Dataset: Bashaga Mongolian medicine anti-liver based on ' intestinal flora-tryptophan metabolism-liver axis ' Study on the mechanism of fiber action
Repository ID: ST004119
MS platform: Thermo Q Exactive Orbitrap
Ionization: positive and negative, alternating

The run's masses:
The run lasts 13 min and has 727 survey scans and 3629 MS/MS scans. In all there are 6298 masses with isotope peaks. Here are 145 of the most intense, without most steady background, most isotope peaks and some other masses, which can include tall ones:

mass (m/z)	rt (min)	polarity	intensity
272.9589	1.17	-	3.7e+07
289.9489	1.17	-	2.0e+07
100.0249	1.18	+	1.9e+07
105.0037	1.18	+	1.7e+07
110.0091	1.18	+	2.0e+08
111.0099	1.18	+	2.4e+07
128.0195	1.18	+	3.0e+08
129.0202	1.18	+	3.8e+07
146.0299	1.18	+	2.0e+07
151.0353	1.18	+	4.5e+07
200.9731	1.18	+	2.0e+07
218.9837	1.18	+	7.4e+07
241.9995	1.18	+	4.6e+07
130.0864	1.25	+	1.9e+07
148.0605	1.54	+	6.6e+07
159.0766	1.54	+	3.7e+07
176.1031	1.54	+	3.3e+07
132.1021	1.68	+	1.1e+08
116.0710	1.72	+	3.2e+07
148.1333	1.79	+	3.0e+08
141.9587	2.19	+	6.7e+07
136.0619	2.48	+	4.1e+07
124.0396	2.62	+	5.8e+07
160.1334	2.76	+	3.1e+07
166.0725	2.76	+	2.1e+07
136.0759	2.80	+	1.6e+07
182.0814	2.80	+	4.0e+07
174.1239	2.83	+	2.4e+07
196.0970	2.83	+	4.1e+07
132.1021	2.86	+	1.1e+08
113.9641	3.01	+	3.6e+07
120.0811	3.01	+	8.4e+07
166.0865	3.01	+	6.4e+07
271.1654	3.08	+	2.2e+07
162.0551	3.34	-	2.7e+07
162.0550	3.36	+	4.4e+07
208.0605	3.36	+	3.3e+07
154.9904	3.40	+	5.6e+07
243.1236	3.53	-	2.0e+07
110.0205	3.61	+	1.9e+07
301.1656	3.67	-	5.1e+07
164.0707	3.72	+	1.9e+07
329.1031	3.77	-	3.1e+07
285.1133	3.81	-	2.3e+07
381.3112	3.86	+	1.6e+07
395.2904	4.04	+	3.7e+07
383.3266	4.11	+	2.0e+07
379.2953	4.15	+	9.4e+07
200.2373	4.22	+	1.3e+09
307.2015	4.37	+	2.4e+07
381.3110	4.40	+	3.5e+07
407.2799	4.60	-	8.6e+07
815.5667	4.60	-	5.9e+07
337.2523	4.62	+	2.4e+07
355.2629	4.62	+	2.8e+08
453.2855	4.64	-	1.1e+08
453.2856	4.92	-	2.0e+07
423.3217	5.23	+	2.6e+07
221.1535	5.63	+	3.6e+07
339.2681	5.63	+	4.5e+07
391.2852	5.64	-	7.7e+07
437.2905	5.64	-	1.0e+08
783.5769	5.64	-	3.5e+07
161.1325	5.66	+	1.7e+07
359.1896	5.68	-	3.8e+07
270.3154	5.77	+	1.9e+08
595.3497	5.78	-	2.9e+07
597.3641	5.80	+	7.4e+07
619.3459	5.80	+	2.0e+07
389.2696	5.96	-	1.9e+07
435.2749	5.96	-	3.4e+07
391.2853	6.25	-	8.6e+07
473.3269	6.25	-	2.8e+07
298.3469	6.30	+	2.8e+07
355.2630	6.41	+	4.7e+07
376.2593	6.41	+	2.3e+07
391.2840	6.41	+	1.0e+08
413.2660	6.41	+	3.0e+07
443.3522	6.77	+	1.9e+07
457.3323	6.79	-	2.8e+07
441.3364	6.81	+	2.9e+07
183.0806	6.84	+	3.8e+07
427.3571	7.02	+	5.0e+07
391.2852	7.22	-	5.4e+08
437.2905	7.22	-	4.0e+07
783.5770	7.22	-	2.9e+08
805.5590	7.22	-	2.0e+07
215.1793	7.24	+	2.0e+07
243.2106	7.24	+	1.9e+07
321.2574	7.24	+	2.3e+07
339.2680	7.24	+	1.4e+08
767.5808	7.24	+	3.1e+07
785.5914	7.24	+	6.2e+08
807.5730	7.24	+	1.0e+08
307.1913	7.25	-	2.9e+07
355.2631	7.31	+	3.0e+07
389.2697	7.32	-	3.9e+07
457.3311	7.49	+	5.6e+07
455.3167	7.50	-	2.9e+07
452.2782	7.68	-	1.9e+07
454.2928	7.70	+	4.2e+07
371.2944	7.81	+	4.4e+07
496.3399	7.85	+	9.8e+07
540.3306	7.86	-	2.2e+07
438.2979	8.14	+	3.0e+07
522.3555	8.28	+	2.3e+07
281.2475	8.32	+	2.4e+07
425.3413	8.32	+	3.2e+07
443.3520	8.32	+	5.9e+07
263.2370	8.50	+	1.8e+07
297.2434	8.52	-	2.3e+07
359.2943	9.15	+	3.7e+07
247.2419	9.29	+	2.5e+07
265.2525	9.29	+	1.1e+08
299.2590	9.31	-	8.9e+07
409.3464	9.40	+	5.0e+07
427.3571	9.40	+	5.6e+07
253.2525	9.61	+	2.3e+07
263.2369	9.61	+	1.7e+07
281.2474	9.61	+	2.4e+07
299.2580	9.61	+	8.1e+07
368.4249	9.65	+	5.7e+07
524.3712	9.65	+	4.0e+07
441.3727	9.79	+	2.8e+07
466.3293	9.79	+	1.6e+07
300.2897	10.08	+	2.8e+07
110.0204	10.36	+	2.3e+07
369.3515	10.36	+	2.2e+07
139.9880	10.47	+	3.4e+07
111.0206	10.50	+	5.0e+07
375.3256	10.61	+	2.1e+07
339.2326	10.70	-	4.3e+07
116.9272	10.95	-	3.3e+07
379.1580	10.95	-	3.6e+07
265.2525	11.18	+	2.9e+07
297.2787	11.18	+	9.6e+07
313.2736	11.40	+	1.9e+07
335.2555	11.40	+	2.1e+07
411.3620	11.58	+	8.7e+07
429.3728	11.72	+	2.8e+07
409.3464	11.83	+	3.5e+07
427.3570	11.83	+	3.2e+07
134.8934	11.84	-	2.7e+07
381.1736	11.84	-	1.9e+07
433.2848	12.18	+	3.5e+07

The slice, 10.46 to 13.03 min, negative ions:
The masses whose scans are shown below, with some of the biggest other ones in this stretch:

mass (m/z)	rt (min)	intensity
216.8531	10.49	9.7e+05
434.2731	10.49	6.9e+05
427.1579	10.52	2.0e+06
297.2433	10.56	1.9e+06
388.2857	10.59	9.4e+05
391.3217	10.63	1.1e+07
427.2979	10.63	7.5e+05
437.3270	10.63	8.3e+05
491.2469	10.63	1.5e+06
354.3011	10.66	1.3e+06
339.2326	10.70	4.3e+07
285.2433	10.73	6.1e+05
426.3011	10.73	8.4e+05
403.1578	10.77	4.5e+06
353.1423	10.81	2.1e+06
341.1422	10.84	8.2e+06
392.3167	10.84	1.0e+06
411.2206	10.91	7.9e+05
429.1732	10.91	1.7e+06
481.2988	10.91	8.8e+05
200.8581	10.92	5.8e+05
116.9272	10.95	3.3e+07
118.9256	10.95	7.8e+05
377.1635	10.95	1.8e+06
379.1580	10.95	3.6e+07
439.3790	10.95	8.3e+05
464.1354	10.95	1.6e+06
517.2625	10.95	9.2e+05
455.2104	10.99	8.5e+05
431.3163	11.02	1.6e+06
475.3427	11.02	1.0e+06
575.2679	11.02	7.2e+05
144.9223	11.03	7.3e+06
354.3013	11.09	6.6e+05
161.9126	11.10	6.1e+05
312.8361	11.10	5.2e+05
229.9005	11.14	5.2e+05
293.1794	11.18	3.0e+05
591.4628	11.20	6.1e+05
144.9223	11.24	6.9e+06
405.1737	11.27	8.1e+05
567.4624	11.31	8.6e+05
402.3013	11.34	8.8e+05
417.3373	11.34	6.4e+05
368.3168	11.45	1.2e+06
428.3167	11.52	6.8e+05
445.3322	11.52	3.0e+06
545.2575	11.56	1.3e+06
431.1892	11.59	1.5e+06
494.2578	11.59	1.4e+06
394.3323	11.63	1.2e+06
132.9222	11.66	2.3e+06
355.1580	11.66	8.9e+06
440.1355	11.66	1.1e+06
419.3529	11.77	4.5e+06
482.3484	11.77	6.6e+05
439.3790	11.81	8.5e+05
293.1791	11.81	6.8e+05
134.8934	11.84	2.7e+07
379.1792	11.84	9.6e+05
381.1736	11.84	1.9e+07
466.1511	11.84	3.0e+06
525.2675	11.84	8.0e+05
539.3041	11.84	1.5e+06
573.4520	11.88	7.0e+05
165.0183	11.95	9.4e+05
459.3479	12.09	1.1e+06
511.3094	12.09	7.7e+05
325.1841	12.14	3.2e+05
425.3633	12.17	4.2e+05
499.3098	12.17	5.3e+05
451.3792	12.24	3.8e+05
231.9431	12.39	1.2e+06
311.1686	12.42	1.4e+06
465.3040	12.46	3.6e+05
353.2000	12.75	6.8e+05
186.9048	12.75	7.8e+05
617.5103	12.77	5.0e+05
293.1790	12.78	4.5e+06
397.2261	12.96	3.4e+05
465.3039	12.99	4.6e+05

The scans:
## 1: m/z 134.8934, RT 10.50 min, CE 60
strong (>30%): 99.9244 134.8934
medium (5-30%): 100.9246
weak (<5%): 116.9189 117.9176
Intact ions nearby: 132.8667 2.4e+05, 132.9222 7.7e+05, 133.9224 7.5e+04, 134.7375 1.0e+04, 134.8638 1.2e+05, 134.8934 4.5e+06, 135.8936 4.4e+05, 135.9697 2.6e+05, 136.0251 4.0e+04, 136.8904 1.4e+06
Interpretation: Likely inorganic or metal-containing ion.

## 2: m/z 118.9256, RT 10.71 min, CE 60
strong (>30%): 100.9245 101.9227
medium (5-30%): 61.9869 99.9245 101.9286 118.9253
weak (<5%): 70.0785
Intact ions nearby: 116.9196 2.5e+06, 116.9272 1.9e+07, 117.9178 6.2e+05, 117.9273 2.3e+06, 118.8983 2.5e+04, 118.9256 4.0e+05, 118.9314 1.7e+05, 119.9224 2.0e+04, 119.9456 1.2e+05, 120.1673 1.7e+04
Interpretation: Likely inorganic or metal-containing ion.

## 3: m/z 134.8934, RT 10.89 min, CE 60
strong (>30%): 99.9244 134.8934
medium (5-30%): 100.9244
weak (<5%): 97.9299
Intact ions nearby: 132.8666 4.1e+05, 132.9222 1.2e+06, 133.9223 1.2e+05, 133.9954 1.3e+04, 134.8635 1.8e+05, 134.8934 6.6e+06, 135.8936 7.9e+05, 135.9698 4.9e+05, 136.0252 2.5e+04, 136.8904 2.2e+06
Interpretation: Likely inorganic or metal-containing ion. This scan alone may not settle the call.

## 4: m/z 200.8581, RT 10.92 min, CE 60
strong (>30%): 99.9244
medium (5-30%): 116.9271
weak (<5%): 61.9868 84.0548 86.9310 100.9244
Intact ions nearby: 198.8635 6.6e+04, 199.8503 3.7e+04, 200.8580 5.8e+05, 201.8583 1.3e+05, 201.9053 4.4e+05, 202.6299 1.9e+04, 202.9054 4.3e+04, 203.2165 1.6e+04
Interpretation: Likely inorganic or metal-containing ion.

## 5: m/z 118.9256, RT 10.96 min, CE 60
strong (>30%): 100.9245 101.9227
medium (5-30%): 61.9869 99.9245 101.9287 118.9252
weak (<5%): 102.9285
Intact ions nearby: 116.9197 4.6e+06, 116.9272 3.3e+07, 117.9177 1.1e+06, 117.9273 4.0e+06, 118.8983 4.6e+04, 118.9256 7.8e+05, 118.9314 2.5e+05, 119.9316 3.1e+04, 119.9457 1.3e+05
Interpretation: Likely inorganic or metal-containing ion.

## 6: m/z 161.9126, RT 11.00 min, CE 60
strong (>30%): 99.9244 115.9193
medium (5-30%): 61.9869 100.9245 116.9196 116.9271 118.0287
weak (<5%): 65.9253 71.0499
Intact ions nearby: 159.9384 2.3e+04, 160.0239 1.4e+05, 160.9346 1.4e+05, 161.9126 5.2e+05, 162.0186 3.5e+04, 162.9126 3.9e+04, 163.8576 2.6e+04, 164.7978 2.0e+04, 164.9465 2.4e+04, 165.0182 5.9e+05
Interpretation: Likely inorganic or metal-containing ion.

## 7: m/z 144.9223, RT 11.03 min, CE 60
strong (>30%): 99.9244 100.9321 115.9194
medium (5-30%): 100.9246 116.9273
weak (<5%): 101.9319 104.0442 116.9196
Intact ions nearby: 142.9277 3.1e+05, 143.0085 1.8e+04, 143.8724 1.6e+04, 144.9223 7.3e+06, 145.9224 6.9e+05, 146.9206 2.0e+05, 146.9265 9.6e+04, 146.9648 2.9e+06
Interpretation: Likely inorganic or metal-containing ion.

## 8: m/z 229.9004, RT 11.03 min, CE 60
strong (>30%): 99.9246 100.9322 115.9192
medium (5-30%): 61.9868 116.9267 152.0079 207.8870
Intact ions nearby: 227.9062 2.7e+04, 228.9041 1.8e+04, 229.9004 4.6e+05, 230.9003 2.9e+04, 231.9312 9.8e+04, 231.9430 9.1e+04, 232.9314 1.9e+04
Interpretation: Likely inorganic or metal-containing ion.

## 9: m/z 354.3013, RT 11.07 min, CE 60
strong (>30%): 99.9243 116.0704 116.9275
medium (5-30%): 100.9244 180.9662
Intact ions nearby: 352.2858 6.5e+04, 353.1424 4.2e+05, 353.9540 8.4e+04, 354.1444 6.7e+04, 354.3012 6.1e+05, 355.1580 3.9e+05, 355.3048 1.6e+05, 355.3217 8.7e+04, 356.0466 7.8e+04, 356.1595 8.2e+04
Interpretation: Tentative composition C21H40NO3-. This scan alone may not settle the call. Much of the strong signal is not assigned to this ion.

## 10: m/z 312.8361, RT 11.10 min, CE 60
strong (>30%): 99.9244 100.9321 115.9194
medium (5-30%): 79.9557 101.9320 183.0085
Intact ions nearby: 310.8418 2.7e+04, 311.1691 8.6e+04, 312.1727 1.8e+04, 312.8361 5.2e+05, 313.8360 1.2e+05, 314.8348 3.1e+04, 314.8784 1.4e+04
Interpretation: Likely inorganic or metal-containing ion.

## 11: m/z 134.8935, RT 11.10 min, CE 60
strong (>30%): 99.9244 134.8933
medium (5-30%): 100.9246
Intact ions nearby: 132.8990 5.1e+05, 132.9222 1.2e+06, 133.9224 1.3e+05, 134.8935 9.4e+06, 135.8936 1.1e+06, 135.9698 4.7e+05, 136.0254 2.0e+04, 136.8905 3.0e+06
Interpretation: Likely inorganic or metal-containing ion. This scan alone may not settle the call.

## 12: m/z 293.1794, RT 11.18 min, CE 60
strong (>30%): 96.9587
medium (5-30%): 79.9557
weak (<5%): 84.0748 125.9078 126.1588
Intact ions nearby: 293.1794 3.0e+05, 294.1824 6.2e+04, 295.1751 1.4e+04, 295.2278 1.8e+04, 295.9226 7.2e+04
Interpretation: Likely formula C14H30O4S ([M-H]-, ion C14H29O4S-).

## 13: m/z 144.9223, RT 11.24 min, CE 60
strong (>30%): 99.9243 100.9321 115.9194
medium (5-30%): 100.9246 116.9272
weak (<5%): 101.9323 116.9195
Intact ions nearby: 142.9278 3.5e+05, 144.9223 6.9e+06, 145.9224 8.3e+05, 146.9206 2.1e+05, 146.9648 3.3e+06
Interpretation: Likely inorganic or metal-containing ion.

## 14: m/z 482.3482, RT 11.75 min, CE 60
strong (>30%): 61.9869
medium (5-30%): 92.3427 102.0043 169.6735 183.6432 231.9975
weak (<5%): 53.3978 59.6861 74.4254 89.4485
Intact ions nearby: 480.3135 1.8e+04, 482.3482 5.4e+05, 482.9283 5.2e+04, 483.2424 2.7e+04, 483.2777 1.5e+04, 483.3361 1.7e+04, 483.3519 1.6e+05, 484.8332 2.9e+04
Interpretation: Tentative composition C27H48NO6-.

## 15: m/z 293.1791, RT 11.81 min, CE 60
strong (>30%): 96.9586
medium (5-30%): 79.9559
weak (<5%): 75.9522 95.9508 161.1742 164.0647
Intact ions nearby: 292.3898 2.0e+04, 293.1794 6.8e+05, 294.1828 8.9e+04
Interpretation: Ion formula C14H29O4S-; adduct and structure open. This scan alone may not settle the call.

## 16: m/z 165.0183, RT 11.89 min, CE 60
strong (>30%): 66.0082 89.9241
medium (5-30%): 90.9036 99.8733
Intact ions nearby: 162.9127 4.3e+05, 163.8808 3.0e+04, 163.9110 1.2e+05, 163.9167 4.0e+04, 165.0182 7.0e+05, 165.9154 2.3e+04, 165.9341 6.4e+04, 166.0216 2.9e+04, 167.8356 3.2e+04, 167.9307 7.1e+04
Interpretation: Likely inorganic or metal-containing ion.

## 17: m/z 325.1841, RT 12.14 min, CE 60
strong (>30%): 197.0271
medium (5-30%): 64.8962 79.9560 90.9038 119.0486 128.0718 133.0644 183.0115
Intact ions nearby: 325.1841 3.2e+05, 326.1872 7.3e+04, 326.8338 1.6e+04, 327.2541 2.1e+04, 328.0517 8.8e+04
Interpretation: Tentative composition C18H29O3S-. This scan alone may not settle the call.

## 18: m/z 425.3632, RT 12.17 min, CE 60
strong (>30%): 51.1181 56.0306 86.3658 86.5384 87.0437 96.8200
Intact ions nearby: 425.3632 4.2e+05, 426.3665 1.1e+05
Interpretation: Tentative composition C26H49O4-. This scan alone may not settle the call. Much of the strong signal is not assigned to this ion.

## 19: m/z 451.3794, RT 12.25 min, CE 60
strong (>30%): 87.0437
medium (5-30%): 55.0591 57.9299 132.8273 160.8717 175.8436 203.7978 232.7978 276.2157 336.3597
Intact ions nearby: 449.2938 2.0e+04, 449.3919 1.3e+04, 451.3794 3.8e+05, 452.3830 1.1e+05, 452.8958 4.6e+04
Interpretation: Tentative composition C28H51O4-. Much of the strong signal is not assigned to this ion.

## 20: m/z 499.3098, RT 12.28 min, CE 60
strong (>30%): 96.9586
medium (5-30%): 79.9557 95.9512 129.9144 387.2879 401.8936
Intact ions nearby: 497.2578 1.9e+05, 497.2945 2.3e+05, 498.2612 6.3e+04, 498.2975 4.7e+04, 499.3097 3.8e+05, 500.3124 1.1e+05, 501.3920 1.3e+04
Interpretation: Tentative composition C27H47O6S-. This ion alone may not settle the call.

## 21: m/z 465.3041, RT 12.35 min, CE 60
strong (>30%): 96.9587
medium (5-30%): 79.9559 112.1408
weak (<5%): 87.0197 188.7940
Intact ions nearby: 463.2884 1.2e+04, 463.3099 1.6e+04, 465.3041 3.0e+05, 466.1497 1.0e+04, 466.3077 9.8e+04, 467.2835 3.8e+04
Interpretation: Ion formula C27H45O4S-; adduct and structure open.

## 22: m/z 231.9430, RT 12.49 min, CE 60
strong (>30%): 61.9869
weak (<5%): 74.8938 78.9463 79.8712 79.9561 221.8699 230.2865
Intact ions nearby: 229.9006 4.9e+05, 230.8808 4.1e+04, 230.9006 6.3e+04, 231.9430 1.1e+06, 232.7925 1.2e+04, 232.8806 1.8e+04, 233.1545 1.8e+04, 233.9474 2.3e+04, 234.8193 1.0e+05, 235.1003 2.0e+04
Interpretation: Likely inorganic or metal-containing ion.

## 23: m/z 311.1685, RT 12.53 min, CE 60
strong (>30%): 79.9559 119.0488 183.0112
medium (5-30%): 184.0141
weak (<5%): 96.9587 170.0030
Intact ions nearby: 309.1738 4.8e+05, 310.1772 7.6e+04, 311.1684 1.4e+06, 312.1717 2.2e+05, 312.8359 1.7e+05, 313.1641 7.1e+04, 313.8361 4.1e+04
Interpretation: Ion formula C17H27O3S-; adduct and structure open. This scan alone may not settle the call.

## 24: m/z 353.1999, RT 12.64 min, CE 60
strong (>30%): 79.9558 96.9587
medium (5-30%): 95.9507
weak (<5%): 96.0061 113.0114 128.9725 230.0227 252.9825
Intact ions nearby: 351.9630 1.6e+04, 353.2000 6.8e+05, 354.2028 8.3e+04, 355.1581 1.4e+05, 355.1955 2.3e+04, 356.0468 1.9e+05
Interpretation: Tentative composition C16H33O6S-. This ion alone may not settle the call.

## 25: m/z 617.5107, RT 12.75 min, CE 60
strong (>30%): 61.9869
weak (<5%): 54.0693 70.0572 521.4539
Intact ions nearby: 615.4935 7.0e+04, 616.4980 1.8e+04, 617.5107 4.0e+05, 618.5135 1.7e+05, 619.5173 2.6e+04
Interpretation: Likely inorganic or metal-containing ion.

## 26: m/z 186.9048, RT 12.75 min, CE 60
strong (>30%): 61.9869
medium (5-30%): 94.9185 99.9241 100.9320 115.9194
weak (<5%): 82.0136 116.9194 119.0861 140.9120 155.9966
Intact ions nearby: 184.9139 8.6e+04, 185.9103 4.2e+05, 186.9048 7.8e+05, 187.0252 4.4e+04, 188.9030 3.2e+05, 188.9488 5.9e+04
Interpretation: Likely inorganic or metal-containing ion.

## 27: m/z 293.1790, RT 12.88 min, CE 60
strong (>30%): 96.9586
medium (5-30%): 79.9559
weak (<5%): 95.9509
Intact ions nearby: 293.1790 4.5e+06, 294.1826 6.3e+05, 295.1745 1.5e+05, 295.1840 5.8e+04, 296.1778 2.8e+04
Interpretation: Ion formula C14H29O4S-; adduct and structure open. This scan alone may not settle the call.

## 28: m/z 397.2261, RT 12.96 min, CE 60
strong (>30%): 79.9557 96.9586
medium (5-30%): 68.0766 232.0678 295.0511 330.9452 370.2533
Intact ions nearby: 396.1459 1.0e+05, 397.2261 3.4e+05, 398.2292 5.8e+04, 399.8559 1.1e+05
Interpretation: Ion formula C18H37O7S-; adduct and structure open. This scan alone may not settle the call. Much of the strong signal is not assigned to this ion.

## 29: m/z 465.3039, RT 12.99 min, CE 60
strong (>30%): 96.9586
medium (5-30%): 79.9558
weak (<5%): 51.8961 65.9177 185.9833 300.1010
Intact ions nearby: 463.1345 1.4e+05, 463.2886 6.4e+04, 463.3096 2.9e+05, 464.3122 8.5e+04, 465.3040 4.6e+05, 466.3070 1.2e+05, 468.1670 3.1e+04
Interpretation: Tentatively cholesterol sulfate, CC(C)CCCC(C)C1CCC2C3CC=C4CC(OS(=O)(=O)O)CCC4(C)C3CCC12C (C27H46O4S, [M-H]-). Much of the strong signal is not assigned to this ion.

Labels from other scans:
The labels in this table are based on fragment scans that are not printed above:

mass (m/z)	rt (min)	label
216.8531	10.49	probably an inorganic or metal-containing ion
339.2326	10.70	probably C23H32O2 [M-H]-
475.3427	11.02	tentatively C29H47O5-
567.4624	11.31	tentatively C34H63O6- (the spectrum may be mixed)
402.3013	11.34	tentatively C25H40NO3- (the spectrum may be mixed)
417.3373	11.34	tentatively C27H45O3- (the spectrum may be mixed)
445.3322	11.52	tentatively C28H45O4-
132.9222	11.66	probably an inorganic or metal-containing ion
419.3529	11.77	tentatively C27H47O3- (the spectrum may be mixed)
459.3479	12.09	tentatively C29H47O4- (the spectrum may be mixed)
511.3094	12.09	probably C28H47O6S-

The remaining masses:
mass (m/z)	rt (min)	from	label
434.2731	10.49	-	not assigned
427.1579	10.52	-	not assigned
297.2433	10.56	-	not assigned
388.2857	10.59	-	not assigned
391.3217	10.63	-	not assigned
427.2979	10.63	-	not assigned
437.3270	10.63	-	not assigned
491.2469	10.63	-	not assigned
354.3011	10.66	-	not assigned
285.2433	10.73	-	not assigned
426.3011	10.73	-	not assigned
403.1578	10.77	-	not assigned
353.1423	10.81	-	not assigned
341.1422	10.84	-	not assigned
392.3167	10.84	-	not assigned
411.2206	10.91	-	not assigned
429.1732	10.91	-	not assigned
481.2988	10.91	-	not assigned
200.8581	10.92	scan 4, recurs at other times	probably an inorganic or metal-containing ion (perhaps background, or a peak's tail)
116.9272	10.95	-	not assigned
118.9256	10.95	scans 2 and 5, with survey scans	probably an isotope peak of 116.9272
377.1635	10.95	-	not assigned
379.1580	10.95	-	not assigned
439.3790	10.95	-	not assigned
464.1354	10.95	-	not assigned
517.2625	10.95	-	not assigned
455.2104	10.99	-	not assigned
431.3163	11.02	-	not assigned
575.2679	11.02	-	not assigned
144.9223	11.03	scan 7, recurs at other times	probably an inorganic or metal-containing ion (perhaps background, or a peak's tail)
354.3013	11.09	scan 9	tentatively C21H40NO3- (the spectrum may be mixed)
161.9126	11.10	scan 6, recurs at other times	probably an inorganic or metal-containing ion (perhaps background, or a peak's tail)
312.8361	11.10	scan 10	probably an inorganic or metal-containing ion
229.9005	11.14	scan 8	probably an inorganic or metal-containing ion
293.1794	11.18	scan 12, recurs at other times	probably C14H30O4S [M-H]- (perhaps background, or a peak's tail)
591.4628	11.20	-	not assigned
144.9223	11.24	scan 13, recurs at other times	probably an inorganic or metal-containing ion (perhaps background, or a peak's tail)
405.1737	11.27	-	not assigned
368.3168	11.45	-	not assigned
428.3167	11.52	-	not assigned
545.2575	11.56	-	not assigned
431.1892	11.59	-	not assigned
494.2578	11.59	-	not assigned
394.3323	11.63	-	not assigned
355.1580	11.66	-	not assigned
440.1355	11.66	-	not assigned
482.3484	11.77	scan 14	tentatively C27H48NO6-
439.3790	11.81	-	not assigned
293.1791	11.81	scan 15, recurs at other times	probably C14H29O4S- (perhaps background, or a peak's tail)
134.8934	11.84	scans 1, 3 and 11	probably an inorganic or metal-containing ion
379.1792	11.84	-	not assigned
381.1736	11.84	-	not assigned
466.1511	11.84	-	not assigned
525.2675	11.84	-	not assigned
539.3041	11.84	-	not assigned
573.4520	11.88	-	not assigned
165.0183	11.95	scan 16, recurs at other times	probably an inorganic or metal-containing ion (perhaps background, or a peak's tail)
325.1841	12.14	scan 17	tentatively C18H29O3S-
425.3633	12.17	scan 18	tentatively C26H49O4- (the spectrum may be mixed)
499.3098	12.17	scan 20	tentatively C27H47O6S-
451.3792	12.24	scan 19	tentatively C28H51O4- (the spectrum may be mixed)
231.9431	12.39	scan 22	probably an inorganic or metal-containing ion
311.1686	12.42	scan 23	probably C17H27O3S-
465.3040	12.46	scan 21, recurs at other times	probably C27H45O4S- (perhaps background, or a peak's tail)
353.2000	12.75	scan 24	tentatively C16H33O6S-
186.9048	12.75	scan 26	probably an inorganic or metal-containing ion
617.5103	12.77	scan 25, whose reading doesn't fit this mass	not assigned
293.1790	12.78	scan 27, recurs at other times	probably C14H29O4S- (perhaps background, or a peak's tail)
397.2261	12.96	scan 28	probably C18H37O7S- (the spectrum may be mixed)
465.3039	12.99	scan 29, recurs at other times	tentatively cholesterol sulfate, C27H46O4S [M-H]- (the spectrum may be mixed) (perhaps background, or a peak's tail)